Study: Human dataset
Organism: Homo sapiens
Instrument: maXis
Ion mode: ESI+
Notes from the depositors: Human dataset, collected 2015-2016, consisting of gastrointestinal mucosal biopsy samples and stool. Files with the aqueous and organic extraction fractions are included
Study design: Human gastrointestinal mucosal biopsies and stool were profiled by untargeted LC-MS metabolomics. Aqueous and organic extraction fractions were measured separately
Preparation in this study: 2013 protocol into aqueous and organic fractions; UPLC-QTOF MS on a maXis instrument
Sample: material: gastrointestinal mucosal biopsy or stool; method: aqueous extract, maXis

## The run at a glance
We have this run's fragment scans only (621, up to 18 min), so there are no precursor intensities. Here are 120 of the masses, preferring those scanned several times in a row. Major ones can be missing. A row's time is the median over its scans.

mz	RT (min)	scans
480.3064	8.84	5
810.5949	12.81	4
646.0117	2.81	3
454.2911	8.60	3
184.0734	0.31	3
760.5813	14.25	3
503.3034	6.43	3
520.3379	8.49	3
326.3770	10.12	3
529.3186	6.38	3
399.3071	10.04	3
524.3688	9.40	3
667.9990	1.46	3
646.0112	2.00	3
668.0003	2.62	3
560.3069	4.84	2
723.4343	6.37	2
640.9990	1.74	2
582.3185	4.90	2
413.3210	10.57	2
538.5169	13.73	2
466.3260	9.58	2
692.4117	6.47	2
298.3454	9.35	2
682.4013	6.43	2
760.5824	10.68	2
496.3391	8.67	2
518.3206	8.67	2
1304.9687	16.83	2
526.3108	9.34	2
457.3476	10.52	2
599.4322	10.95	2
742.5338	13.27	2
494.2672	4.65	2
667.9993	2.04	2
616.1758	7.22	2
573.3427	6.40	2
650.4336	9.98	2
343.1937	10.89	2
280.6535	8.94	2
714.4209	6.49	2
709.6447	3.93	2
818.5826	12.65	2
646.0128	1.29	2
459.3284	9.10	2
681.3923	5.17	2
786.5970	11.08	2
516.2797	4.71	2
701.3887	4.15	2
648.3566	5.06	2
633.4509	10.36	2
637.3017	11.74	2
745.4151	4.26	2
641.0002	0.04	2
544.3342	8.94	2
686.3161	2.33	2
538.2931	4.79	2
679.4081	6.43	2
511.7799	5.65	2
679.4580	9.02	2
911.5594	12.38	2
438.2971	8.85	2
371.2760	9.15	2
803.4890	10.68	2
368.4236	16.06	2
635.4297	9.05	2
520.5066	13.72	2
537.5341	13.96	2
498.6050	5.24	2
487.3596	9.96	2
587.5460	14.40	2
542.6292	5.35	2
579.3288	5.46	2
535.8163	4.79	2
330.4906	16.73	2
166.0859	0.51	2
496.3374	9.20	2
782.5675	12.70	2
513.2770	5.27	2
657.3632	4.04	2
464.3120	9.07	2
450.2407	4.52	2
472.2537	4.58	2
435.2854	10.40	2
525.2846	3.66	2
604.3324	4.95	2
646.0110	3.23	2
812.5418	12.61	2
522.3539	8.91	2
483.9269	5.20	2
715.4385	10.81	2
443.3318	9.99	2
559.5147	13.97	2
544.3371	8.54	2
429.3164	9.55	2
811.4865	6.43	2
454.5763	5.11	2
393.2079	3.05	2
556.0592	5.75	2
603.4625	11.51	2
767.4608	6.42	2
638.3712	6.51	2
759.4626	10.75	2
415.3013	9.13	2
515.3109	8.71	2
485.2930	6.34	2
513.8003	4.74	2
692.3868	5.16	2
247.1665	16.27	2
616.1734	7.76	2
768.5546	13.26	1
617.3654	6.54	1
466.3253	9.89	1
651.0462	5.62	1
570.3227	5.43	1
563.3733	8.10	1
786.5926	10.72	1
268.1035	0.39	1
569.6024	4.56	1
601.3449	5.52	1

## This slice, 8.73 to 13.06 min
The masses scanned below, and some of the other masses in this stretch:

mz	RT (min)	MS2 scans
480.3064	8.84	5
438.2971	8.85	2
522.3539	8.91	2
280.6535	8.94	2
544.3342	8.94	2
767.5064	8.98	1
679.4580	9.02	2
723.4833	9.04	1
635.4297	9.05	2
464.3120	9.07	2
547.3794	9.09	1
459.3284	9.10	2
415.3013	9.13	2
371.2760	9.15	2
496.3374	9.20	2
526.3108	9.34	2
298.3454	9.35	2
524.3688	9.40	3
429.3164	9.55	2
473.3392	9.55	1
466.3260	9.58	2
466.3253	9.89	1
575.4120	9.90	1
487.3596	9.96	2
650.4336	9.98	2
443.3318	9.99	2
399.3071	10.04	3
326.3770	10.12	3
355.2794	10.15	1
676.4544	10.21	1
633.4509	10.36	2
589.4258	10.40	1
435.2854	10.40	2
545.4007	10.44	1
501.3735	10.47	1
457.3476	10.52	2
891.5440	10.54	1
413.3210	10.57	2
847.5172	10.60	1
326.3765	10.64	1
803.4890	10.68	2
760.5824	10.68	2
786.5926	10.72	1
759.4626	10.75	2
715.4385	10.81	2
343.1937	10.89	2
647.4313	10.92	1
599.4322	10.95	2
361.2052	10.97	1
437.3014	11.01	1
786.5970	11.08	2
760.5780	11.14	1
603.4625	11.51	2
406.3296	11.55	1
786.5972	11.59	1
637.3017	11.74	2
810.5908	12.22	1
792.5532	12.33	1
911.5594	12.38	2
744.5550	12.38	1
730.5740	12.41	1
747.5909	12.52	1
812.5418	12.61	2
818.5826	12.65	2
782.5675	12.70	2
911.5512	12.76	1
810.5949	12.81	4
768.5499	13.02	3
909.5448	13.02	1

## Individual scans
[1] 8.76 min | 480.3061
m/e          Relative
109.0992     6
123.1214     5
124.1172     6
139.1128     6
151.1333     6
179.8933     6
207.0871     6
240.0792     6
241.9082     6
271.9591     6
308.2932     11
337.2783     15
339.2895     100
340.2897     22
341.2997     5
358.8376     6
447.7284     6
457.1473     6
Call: Composition C23H47NO7P+; not identified further. Likely class: Glycerophospholipids.
Fragment ions:
  308.2932 = C20H38NO+ (loss of C3H9O6P)
  339.2895 = C21H39O3+ (loss of C2H8NO4P)

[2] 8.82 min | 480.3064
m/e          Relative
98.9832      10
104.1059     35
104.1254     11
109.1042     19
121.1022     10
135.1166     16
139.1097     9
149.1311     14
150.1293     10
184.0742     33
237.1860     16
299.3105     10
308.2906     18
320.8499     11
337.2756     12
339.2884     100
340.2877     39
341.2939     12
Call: Composition C23H47NO7P+; not identified further. Likely class: Glycerophospholipids.
Fragment ions:
  98.9832 = H4O4P+
  104.1059 = C5H14NO+
  135.1166 = C10H15+
  149.1311 = C11H17+
  237.1860 = C15H25O2+
  337.2756 = C21H37O3+
  339.2884 = C21H39O3+ (loss of C2H8NO4P)

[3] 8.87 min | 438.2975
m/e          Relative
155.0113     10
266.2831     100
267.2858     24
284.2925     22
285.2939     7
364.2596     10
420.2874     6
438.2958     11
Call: Level 3: C21H44NO6P | [M+H]+ | LPE O-16:1 or isomer. Belongs to ether lysophosphatidylethanolamine.
Fragment ions:
  266.2831 = C18H36N+ (loss of C3H9O6P)
  284.2925 = C18H38NO+ (loss of C3H7O5P)
  364.2596 = C18H39NO4P+ (loss of C3H6O2)
  420.2874 = C21H43NO5P+ (loss of H2O)
  438.2958 = C21H45NO6P+ (precursor)

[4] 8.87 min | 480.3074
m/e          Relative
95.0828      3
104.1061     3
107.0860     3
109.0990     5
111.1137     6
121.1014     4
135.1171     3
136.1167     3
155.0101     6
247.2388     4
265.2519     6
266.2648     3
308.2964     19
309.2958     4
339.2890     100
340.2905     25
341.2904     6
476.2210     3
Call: LPE 18:1, C23H46NO7P, [M+H]+; lysophosphatidylethanolamine by its class-specific fragments.
Fragment ions:
  155.0101 = C3H8O5P+
  265.2519 = C18H33O+
  308.2964 = C20H38NO+ (loss of C3H9O6P)
  339.2890 = C21H39O3+ (loss of C2H8NO4P)

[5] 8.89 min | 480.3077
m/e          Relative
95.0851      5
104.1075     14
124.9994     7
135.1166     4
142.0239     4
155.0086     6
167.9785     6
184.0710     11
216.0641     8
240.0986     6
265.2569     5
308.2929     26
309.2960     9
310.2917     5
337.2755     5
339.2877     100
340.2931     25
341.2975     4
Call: Composition C23H47NO7P+; not identified further. Likely class: Glycerophospholipids.
Fragment ions:
  95.0851 = C7H11+
  104.1075 = C5H14NO+
  124.9994 = C2H6O4P+
  135.1166 = C10H15+
  155.0086 = C3H8O5P+
  240.0986 = C8H19NO5P+
  308.2929 = C20H38NO+ (loss of C3H9O6P)
  337.2755 = C21H37O3+
  339.2877 = C21H39O3+ (loss of C2H8NO4P)

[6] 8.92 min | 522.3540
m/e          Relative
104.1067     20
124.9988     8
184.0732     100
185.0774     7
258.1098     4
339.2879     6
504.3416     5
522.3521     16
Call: Fragments are those of a lysophosphatidylcholine. Mass fits LPC 18:1, C26H52NO7P, as [M+H]+.
Fragment ions:
  104.1067 = C5H14NO+
  124.9988 = C2H6O4P+
  184.0732 = C5H15NO4P+
  339.2879 = C21H39O3+ (loss of C5H14NO4P)
  504.3416 = C26H51NO6P+ (loss of H2O)
  522.3521 = C26H53NO7P+ (precursor)

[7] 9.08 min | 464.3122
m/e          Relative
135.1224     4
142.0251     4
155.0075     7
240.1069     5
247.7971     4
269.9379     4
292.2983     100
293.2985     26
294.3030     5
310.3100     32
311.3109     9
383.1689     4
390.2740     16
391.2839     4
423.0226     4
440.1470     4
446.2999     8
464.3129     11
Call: Likely formula C23H46NO6P ([M+H]+, ion C23H47NO6P+). Likely class: Glycerophospholipids.
Fragment ions:
  142.0251 = C2H9NO4P+
  292.2983 = C20H38N+ (loss of C3H9O6P)
  310.3100 = C20H40NO+ (loss of C3H7O5P)
  390.2740 = C20H41NO4P+ (loss of C3H6O2)
  446.2999 = C23H45NO5P+ (loss of H2O)
  464.3129 = C23H47NO6P+ (precursor)
Possible structures for C23H46NO6P [M+H]+ (probability):
  CCCCCC=CCC=CCCCCCCCCNCCOP(=O)(O)OCC(O)CO (in silico) 14%
  other 86%

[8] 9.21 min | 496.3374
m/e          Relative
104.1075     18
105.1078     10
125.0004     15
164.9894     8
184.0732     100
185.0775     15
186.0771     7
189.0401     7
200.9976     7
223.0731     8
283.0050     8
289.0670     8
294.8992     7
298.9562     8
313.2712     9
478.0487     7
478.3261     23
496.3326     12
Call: LPC 16:0, C24H50NO7P, [M+H]+; lysophosphatidylcholine by its class-specific fragments.
Fragment ions:
  104.1075 = C5H14NO+
  125.0004 = C2H6O4P+
  184.0732 = C5H15NO4P+
  313.2712 = C19H37O3+ (loss of C5H14NO4P)
  478.3261 = C24H49NO6P+ (loss of H2O)
  496.3326 = C24H51NO7P+ (precursor)

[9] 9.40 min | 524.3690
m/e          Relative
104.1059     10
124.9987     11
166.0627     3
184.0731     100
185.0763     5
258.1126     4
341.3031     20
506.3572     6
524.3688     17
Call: LPC 18:0, C26H54NO7P, [M+H]+; lysophosphatidylcholine by its class-specific fragments.
Fragment ions:
  104.1059 = C5H14NO+
  124.9987 = C2H6O4P+
  184.0731 = C5H15NO4P+
  341.3031 = C21H41O3+ (loss of C5H14NO4P)
  506.3572 = C26H53NO6P+ (loss of H2O)
  524.3688 = C26H55NO7P+ (precursor)

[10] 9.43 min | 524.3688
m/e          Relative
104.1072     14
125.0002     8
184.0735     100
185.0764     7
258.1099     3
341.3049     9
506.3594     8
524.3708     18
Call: Level 3: LPC 18:0 | C26H54NO7P | [M+H]+.
Fragment ions:
  104.1072 = C5H14NO+
  125.0002 = C2H6O4P+
  184.0735 = C5H15NO4P+
  341.3049 = C21H41O3+ (loss of C5H14NO4P)
  506.3594 = C26H53NO6P+ (loss of H2O)
  524.3708 = C26H55NO7P+ (precursor)

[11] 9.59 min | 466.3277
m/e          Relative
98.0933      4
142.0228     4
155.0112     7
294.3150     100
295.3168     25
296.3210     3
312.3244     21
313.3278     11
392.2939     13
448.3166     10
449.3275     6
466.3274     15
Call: Likely formula C23H48NO6P ([M+H]+, ion C23H49NO6P+). Likely class: Glycerophospholipids.
Fragment ions:
  294.3150 = C20H40N+ (loss of C3H9O6P)
  312.3244 = C20H42NO+ (loss of C3H7O5P)
  392.2939 = C20H43NO4P+ (loss of C3H6O2)
  448.3166 = C23H47NO5P+ (loss of H2O)
  466.3274 = C23H49NO6P+ (precursor)
Possible structures for C23H48NO6P [M+H]+ (probability):
  CCCCCCCCC=CCCCCCCCCNCCOP(=O)(O)OCC(O)CO (in silico) 9%
  other 91%

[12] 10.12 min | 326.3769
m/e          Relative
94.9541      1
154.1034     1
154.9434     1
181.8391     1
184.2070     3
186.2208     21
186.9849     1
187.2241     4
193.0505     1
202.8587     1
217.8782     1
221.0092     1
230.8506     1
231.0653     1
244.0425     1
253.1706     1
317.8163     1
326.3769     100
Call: Tentatively Didecyl-dimethylammonium, CCCCCCCCCC[N+](C)(C)CCCCCCCCCC or a related isomer (C22H48N, [M]+). Likely class: Organonitrogen compounds.
Fragment ions:
  184.2070 = C12H26N+ (loss of C10H22)
  186.2208 = C12H28N+ (loss of C10H20)
  326.3769 = C22H48N+ (precursor)

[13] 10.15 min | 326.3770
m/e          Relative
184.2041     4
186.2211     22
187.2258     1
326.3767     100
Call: Didecyl-dimethylammonium, CCCCCCCCCC[N+](C)(C)CCCCCCCCCC or a close isomer (C22H48N, [M]+). Likely class: Organonitrogen compounds.
Fragment ions:
  184.2041 = C12H26N+ (loss of C10H22)
  186.2211 = C12H28N+ (loss of C10H20)
  326.3767 = C22H48N+ (precursor)
Possible structures for C22H48N [M]+ (probability):
  Didecyl-dimethylammonium, CCCCCCCCCC[N+](C)(C)CCCCCCCCCC 50%
  other 50%

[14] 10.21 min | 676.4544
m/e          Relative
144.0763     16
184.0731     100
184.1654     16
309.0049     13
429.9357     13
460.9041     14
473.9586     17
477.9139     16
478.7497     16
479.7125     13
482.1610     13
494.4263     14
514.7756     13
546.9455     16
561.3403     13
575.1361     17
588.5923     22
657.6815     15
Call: Tentative composition C35H67NO9P+. Much of the strong signal is not assigned to this ion.

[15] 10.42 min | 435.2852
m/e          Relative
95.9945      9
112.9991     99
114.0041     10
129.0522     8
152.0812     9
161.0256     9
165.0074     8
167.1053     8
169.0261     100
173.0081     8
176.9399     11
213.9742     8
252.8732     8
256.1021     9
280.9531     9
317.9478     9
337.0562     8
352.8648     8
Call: Tentative composition C22H44O6P+. A better scan would help confirm this.
Fragment ions:
  112.9991 = CH6O4P+
  167.1053 = C10H15O2+
  169.0261 = C4H10O5P+
Possible structures (probability):
  CCCCCCCCCCCCCCCCCC(=O)OCC(O)COP(=O)(O)OC as [M+H-H2O]+ 13%
  (4-octadecanoyloxy-3-oxobutyl)phosphonic acid, CCCCCCCCCCCCCCCCCC(=O)OCC(=O)CCP(=O)(O)O as [M+H]+ 4%
  other 83%

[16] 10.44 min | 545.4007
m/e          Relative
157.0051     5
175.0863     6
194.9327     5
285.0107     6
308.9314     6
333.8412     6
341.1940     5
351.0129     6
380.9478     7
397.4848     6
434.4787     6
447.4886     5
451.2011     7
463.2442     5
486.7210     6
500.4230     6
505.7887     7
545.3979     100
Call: Tentative composition C28H58NaO8+. This ion alone may not settle the call.

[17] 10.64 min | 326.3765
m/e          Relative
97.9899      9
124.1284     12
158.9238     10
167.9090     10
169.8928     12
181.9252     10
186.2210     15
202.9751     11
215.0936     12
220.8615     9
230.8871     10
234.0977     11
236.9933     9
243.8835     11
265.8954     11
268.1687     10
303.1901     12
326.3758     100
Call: Tentative composition C22H48N+.

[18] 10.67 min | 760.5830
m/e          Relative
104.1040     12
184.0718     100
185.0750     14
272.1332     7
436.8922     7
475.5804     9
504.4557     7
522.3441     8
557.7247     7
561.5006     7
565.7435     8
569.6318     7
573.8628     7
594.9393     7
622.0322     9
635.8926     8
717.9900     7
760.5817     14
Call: [M+H]+ of PC 34:1, C42H82NO8P (rule-based lipid annotation). Only the total of carbons and double bonds is known.
Fragment ions:
  184.0718 = C5H15NO4P+
  504.4557 = C29H63NO3P+
  760.5817 = C42H83NO8P+ (precursor)

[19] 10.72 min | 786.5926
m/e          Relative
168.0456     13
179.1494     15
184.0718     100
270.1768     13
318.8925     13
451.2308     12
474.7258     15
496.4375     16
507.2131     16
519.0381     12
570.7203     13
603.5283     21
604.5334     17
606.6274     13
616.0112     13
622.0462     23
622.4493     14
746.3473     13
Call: Tentative composition C44H85NO8P+. A better scan would help confirm this. Much of the strong signal is not assigned to this ion.

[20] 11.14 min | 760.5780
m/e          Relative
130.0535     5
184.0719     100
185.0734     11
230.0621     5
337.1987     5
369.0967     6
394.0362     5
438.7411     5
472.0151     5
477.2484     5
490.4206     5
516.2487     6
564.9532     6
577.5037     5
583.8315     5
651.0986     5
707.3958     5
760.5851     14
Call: Probably PC 34:1, C42H82NO8P, as [M+H]+.
Fragment ions:
  184.0719 = C5H15NO4P+
  337.1987 = C19H29O5+
  760.5851 = C42H83NO8P+ (precursor)

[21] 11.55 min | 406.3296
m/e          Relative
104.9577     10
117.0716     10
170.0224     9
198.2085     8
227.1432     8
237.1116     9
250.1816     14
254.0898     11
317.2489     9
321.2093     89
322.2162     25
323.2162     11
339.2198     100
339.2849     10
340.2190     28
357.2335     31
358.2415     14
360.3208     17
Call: Tentative composition C25H44NO3+. Much of the strong signal is not assigned to this ion.

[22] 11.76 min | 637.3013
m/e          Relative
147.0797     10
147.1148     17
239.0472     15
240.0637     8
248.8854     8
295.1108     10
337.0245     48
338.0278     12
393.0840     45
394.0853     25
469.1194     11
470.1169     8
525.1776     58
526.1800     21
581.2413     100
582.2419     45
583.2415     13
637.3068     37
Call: Tentative composition C33H51O8P2+.
Fragment ions:
  147.0797 = C10H11O+
  393.0840 = C15H23O8P2+
  469.1194 = C21H27O8P2+ (loss of C12H24)
  525.1776 = C25H35O8P2+ (loss of C8H16)
  581.2413 = C29H43O8P2+ (loss of C4H8)
  637.3068 = C33H51O8P2+ (precursor)
Possible structures for C33H50O8P2 [M+H]+ (probability):
  CC(C)(C)c1ccc(OP2(=O)OCC3(CO2)COP(=O)(Oc2ccc(C(C)(C)C)cc2C(C)(C)C)OC3)c(C(C)(C)C)c1 47%
  other 53%

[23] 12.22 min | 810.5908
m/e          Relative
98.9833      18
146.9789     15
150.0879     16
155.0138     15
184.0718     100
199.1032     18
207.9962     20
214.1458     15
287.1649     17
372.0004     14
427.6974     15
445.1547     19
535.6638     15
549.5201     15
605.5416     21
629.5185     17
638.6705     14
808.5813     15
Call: Tentative composition C44H86NNaO8P+. A better scan would help confirm this.
Fragment ions:
  150.0879 = C7H13NNaO+
  207.9962 = C3H8NNaO6P+
  287.1649 = C18H23O3+

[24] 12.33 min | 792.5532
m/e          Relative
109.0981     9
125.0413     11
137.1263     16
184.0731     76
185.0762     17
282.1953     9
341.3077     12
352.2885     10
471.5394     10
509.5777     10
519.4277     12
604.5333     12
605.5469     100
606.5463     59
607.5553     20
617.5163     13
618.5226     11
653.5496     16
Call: Tentative composition C45H79NO8P+. Likely class: Glycerophospholipids.
Fragment ions:
  184.0731 = C5H15NO4P+
  605.5469 = C39H73O4+ (loss of C6H6NO4P)
  606.5463 = C38H72NO4+ (loss of C7H7O4P)
  653.5496 = C43H73O4+ (loss of C2H6NO4P)

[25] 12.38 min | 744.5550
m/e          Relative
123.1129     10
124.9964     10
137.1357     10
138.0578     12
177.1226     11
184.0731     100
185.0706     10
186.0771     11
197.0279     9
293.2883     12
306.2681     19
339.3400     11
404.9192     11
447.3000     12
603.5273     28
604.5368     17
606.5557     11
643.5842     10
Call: Tentative composition C41H79NO8P+. Likely class: Glycerophospholipids.
Fragment ions:
  184.0731 = C5H15NO4P+
  604.5368 = C35H75NO4P+ (loss of C6H4O4)

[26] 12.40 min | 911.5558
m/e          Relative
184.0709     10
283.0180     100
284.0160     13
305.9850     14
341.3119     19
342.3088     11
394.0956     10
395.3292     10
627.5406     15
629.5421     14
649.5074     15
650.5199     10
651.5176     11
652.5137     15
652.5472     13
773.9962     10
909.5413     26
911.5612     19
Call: Tentatively the lipid PI 38:4 (C47H83O13P, [M+Na]+). What was isolated is the M+2 isotope of that ion.

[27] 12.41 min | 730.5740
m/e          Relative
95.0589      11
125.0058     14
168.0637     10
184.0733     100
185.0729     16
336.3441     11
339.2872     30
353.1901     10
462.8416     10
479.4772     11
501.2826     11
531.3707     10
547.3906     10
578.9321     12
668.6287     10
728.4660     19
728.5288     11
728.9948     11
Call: Tentative composition C41H81NO7P+. Likely class: Glycerophospholipids.
Fragment ions:
  168.0637 = C8H10NO3+
  184.0733 = C5H15NO4P+
  339.2872 = C21H39O3+
  479.4772 = C32H63O2+

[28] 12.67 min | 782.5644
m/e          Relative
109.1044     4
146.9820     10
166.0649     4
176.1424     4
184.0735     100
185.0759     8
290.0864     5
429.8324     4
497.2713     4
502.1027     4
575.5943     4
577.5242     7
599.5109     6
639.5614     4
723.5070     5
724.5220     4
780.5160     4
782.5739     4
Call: Probably PC 36:4, C44H80NO8P, as [M+H]+.
Fragment ions:
  166.0649 = C12H8N+
  176.1424 = C12H18N+
  184.0735 = C5H15NO4P+
  782.5739 = C44H81NO8P+ (precursor)

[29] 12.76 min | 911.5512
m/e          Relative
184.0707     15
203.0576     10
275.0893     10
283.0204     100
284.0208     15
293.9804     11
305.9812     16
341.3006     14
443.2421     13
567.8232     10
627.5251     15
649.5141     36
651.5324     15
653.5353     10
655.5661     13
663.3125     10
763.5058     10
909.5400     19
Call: Tentatively the lipid PI 38:3 (C47H85O13P, [M+Na]+). A better scan would help confirm this.

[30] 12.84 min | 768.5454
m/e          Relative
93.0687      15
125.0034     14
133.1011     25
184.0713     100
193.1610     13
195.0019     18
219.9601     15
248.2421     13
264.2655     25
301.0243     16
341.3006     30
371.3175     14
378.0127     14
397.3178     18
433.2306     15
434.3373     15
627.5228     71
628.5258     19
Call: Tentative composition C43H79NO8P+. A better scan would help confirm this.
Fragment ions:
  93.0687 = C7H9+
  133.1011 = C10H13+
  184.0713 = C5H15NO4P+
  433.2306 = C21H38O7P+
  434.3373 = C23H49NO4P+

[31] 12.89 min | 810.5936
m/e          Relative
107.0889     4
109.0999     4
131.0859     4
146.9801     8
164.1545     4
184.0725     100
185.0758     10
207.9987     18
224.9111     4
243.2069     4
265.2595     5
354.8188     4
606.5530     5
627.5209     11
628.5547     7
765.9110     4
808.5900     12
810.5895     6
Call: Probably PC 38:4, C46H84NO8P, as [M+H]+.
Fragment ions:
  109.0999 = C8H13+
  131.0859 = C10H11+
  184.0725 = C5H15NO4P+
  207.9987 = C5H7NO6P+
  606.5530 = C35H77NO4P+
  810.5895 = C46H85NO8P+ (precursor)

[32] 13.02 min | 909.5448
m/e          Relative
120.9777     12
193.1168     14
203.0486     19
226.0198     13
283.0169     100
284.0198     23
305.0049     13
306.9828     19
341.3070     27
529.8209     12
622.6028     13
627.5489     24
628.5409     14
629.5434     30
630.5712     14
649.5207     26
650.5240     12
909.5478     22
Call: Probably PI 38:4, C47H83O13P, as [M+Na]+.
Fragment ions:
  341.3070 = C21H41O3+
  909.5478 = C47H83NaO13P+ (precursor)

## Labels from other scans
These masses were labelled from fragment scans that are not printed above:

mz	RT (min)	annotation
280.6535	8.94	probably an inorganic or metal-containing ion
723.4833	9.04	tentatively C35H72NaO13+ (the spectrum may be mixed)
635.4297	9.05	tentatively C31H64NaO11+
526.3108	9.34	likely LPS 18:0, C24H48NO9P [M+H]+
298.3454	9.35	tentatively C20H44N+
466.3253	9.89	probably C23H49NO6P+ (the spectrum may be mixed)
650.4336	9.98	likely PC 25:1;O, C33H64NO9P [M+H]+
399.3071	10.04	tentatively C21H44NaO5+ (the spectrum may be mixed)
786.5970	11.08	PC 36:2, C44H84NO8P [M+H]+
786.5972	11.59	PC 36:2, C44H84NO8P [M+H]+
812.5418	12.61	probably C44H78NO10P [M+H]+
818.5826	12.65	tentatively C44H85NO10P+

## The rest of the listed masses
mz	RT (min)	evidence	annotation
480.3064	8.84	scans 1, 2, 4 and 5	LPE 18:1, C23H46NO7P [M+H]+
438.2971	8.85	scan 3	tentatively LPE O-16:1 or an isomer, C21H44NO6P [M+H]+
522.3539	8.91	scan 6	LPC 18:1, C26H52NO7P [M+H]+
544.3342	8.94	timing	probably [M+Na]+ of the molecule that gives 522.3539 (LPC 18:1)
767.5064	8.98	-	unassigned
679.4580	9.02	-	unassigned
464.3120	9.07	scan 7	probably C23H46NO6P [M+H]+
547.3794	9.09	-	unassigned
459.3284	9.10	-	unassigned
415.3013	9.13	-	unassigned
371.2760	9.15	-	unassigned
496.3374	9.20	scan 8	LPC 16:0, C24H50NO7P [M+H]+
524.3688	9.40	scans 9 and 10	LPC 18:0, C26H54NO7P [M+H]+
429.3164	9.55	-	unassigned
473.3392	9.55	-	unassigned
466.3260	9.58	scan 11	probably C23H48NO6P [M+H]+
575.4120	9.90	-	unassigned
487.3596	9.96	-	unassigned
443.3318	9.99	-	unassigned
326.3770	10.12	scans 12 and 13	Didecyl-dimethylammonium or an isomer, C22H48N [M]+, usually a lab contaminant
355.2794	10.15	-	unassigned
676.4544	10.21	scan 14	tentatively C35H67NO9P+ (the spectrum may be mixed)
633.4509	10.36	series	probably a PEG-type polymer or detergent, one of a series 44.026 Da apart in neutral mass
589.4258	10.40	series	probably a PEG-type polymer or detergent, one of a series 44.026 Da apart in neutral mass
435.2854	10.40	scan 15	tentatively C22H44O6P+
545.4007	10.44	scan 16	tentatively C28H58NaO8+, in a PEG-type series, so probably a contaminant
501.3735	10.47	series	probably a PEG-type polymer or detergent, one of a series 44.026 Da apart in neutral mass
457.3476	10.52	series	probably a PEG-type polymer or detergent, one of a series 44.026 Da apart in neutral mass
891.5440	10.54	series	probably a PEG-type polymer or detergent, one of a series 44.026 Da apart in neutral mass
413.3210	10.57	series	probably a PEG-type polymer or detergent, one of a series 44.026 Da apart in neutral mass
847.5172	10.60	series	probably a PEG-type polymer or detergent, one of a series 44.026 Da apart in neutral mass
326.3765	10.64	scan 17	tentatively C22H48N+
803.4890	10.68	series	probably a PEG-type polymer or detergent, one of a series 44.026 Da apart in neutral mass
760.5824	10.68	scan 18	PC 34:1, C42H82NO8P [M+H]+
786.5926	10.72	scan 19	tentatively C44H85NO8P+ (the spectrum may be mixed)
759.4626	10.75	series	probably a PEG-type polymer or detergent, one of a series 44.026 Da apart in neutral mass
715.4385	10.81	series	probably a PEG-type polymer or detergent, one of a series 44.026 Da apart in neutral mass
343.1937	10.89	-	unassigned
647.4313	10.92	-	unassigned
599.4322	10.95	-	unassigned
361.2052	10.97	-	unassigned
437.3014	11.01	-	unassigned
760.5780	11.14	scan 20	likely PC 34:1, C42H82NO8P [M+H]+
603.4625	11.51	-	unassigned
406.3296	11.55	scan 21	tentatively C25H44NO3+ (the spectrum may be mixed)
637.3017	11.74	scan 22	tentatively C33H51O8P2+
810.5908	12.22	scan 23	tentatively C44H86NNaO8P+
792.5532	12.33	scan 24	tentatively C45H79NO8P+
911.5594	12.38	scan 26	perhaps an isotope peak of C47H83NaO13P+
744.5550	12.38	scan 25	tentatively C41H79NO8P+
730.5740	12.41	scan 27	tentatively C41H81NO7P+
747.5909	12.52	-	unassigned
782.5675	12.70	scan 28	likely PC 36:4, C44H80NO8P [M+H]+
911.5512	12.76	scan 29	tentatively PI 38:3, C47H85O13P [M+Na]+
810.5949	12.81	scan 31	likely PC 38:4, C46H84NO8P [M+H]+
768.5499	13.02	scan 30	tentatively C43H79NO8P+
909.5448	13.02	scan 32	likely PI 38:4, C47H83O13P [M+Na]+

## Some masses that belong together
- At 8.91 min, 2 masses probably come from one molecule, LPC 18:1 (C26H52NO7P): 522.3539 [M+H]+ and 544.3342 [M+Na]+.